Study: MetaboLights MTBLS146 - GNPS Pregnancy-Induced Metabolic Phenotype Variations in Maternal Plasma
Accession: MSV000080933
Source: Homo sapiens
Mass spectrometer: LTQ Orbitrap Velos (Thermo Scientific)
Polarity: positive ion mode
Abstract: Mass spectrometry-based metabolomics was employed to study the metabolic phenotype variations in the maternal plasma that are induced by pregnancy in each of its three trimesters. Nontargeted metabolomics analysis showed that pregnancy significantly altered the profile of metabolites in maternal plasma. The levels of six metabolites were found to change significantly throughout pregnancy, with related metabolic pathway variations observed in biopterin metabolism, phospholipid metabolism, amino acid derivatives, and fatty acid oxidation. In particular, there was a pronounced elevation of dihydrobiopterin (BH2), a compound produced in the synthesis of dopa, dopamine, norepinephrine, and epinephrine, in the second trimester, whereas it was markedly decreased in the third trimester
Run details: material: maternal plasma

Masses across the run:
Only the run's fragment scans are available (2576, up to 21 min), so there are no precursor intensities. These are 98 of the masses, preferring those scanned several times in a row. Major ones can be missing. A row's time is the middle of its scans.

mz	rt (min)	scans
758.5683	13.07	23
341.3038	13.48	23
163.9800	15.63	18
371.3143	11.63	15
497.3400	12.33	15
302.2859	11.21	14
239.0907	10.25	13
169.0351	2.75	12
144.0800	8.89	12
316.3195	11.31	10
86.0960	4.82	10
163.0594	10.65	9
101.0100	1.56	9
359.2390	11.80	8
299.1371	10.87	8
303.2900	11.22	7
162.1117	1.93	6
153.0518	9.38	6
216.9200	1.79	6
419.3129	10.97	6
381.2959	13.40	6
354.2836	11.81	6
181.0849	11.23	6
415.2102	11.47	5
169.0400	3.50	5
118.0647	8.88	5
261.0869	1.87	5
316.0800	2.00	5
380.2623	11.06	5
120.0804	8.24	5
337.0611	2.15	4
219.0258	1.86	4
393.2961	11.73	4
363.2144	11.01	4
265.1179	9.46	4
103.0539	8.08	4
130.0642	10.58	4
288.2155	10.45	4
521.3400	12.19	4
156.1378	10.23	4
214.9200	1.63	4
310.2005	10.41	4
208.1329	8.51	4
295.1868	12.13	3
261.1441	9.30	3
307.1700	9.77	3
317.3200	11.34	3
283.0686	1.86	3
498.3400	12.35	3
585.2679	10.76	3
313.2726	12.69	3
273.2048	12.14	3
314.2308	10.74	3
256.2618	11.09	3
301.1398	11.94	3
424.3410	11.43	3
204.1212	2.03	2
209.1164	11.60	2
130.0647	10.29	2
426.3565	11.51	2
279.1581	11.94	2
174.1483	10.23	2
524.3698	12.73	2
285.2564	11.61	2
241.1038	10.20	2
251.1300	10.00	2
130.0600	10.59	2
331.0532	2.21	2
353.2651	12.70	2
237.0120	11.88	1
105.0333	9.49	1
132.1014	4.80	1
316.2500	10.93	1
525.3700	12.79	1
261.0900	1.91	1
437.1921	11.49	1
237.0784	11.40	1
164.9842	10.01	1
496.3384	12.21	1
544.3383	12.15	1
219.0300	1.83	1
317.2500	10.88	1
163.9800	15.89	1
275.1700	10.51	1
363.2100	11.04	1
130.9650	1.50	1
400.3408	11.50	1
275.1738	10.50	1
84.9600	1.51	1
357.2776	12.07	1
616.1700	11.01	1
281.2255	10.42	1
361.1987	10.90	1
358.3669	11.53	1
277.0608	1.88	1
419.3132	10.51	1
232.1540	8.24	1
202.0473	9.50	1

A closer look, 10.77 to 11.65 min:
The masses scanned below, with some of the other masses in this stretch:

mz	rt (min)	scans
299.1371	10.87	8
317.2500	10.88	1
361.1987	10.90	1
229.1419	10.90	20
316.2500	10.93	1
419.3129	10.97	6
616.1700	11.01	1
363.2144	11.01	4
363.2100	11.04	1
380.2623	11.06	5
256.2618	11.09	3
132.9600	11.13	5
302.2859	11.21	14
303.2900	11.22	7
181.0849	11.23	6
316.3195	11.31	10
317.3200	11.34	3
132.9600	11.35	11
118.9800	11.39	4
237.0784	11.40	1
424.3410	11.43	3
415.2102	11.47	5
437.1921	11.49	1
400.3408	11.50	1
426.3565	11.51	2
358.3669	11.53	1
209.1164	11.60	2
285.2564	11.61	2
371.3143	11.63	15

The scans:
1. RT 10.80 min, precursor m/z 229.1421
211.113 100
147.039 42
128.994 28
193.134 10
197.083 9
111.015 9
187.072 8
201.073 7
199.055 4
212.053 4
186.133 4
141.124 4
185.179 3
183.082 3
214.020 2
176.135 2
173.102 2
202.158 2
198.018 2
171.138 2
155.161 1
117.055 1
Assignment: Tentative composition C12H21O4+. A better scan would help confirm this. Much of the strong signal is not assigned to this ion.

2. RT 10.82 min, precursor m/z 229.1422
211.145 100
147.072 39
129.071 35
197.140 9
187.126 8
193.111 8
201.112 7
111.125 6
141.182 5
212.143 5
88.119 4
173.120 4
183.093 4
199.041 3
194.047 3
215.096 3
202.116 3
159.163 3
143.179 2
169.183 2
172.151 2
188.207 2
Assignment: Tentative composition C12H21O4+. A better scan would help confirm this. Much of the strong signal is not assigned to this ion.

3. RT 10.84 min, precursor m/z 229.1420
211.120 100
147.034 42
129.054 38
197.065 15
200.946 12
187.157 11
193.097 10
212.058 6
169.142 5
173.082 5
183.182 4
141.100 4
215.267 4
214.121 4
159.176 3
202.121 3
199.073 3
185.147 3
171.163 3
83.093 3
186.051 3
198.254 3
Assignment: Tentative composition C12H21O4+. A better scan would help confirm this. Much of the strong signal is not assigned to this ion.

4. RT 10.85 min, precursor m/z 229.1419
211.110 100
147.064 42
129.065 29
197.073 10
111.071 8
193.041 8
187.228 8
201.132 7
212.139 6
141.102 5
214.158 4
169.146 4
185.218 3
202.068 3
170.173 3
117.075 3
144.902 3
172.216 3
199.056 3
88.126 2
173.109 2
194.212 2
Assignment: Tentative composition C12H21O4+. A better scan would help confirm this. Much of the strong signal is not assigned to this ion.

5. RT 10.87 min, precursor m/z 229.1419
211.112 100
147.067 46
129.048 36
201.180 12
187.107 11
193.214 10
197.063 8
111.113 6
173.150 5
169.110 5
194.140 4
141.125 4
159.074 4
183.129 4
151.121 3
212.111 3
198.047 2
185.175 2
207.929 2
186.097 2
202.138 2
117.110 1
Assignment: Tentative composition C12H21O4+. A better scan would help confirm this. Much of the strong signal is not assigned to this ion.

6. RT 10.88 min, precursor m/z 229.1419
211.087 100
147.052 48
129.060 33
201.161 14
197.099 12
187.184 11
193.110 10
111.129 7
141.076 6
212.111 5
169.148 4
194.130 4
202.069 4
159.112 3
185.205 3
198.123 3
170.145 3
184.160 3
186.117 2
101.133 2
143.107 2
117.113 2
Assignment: Tentative composition C12H21O4+. A better scan would help confirm this. Much of the strong signal is not assigned to this ion.

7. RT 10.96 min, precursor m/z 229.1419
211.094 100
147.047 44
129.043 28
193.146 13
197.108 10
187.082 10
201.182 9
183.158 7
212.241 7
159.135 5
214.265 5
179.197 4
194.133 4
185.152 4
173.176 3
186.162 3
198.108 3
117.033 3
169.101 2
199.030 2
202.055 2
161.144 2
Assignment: Tentative composition C12H21O4+. A better scan would help confirm this. Much of the strong signal is not assigned to this ion.

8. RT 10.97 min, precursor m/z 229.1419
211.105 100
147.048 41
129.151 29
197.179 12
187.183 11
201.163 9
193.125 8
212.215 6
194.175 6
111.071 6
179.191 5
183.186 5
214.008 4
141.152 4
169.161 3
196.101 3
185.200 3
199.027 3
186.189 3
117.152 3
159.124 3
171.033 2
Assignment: Tentative composition C12H21O4+. A better scan would help confirm this. Much of the strong signal is not assigned to this ion.

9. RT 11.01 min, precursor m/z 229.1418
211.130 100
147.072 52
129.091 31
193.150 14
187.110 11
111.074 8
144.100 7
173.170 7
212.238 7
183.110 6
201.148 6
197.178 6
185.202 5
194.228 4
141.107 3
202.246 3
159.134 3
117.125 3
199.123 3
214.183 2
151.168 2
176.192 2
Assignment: Tentative composition C12H21O4+. A better scan would help confirm this.

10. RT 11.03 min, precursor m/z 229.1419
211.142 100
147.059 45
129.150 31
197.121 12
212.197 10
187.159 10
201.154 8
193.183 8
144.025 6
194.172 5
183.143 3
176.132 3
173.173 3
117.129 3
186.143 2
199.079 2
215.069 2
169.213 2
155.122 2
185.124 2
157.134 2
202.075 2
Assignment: Tentative composition C12H21O4+. A better scan would help confirm this. Much of the strong signal is not assigned to this ion.

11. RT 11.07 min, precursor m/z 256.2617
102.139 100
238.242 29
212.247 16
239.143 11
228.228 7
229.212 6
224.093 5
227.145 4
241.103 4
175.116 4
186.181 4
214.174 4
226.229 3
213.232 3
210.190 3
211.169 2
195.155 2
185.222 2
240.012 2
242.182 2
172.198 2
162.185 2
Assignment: Tentative composition C16H34NO+. A better scan would help confirm this. Much of the strong signal is not assigned to this ion.

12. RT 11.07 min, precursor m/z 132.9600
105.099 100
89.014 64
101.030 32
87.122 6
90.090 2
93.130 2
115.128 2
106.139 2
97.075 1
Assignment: Likely inorganic or metal-containing ion. A better scan would help confirm this. Confidence 0.78.

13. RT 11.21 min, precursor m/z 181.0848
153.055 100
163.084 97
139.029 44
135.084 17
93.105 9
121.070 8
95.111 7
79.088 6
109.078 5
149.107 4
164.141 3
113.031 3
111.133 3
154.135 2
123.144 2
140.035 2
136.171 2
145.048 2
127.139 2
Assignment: Tentative composition C10H13O3+. A better scan would help confirm this. Much of the strong signal is not assigned to this ion.

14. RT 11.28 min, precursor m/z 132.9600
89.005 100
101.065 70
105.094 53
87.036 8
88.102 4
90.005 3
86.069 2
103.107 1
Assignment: Likely inorganic or metal-containing ion. A better scan would help confirm this. Confidence 0.78.

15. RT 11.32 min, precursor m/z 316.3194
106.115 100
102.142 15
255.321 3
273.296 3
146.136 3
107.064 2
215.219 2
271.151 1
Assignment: Tentative composition C19H42NO2+. A better scan would help confirm this. Much of the strong signal is not assigned to this ion.

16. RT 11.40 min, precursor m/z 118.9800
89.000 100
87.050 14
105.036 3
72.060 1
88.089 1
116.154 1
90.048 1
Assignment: Likely inorganic or metal-containing ion. A better scan would help confirm this. Confidence 0.78.

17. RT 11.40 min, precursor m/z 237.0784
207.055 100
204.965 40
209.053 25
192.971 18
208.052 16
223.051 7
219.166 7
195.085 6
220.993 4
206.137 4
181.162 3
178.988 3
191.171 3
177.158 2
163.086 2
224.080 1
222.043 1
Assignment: Likely siloxane background ion. A better scan would help confirm this. Confidence 0.93.

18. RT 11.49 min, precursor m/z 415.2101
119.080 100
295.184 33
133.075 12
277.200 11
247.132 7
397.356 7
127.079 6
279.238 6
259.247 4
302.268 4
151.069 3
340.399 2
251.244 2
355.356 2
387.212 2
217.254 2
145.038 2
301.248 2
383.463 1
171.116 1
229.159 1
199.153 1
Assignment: Tentative composition C24H31O6+. A better scan would help confirm this. Much of the strong signal is not assigned to this ion.

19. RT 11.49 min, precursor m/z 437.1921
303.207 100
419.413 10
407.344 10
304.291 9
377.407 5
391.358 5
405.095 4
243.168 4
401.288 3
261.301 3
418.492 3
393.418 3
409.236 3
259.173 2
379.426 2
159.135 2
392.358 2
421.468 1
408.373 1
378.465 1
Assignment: Tentative composition C24H30NaO6+. This ion alone may not settle the call. Confidence 0.78.

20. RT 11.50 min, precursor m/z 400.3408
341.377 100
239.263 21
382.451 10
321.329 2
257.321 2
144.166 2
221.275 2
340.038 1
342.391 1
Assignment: Tentative composition C23H46NO4+. A better scan would help confirm this. Much of the strong signal is not assigned to this ion.

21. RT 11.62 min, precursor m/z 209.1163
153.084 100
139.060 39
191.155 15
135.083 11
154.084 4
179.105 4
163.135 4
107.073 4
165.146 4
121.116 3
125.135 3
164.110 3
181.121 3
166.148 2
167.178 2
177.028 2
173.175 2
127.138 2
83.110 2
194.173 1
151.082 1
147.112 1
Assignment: Composition C12H17O3+; not identified further. A better scan would help confirm this. Much of the strong signal is not assigned to this ion.

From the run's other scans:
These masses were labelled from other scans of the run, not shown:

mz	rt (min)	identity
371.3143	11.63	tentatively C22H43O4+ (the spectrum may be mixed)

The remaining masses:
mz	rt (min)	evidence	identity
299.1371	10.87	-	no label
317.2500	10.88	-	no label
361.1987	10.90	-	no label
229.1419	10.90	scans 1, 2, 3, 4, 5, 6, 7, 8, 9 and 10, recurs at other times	tentatively C12H21O4+ (the spectrum may be mixed) (perhaps background, or a peak's tail)
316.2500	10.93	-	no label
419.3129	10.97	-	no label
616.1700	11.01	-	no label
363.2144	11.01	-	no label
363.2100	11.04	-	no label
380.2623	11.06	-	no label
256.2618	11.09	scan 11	tentatively C16H34NO+ (the spectrum may be mixed)
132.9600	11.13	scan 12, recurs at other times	probably an inorganic or metal-containing ion (perhaps background, or a peak's tail)
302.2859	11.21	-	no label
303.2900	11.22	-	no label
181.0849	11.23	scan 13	tentatively C10H13O3+ (the spectrum may be mixed)
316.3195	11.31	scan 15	tentatively C19H42NO2+ (the spectrum may be mixed)
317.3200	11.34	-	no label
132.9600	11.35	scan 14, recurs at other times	probably an inorganic or metal-containing ion (perhaps background, or a peak's tail)
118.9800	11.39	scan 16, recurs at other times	probably an inorganic or metal-containing ion (perhaps background, or a peak's tail)
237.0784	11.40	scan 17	probably a siloxane background ion
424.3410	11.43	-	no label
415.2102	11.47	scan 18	tentatively C24H31O6+ (the spectrum may be mixed)
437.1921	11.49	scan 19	tentatively C24H30NaO6+
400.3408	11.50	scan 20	tentatively C23H46NO4+ (the spectrum may be mixed)
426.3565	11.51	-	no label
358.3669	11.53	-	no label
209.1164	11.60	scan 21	probably C12H17O3+ (the spectrum may be mixed)
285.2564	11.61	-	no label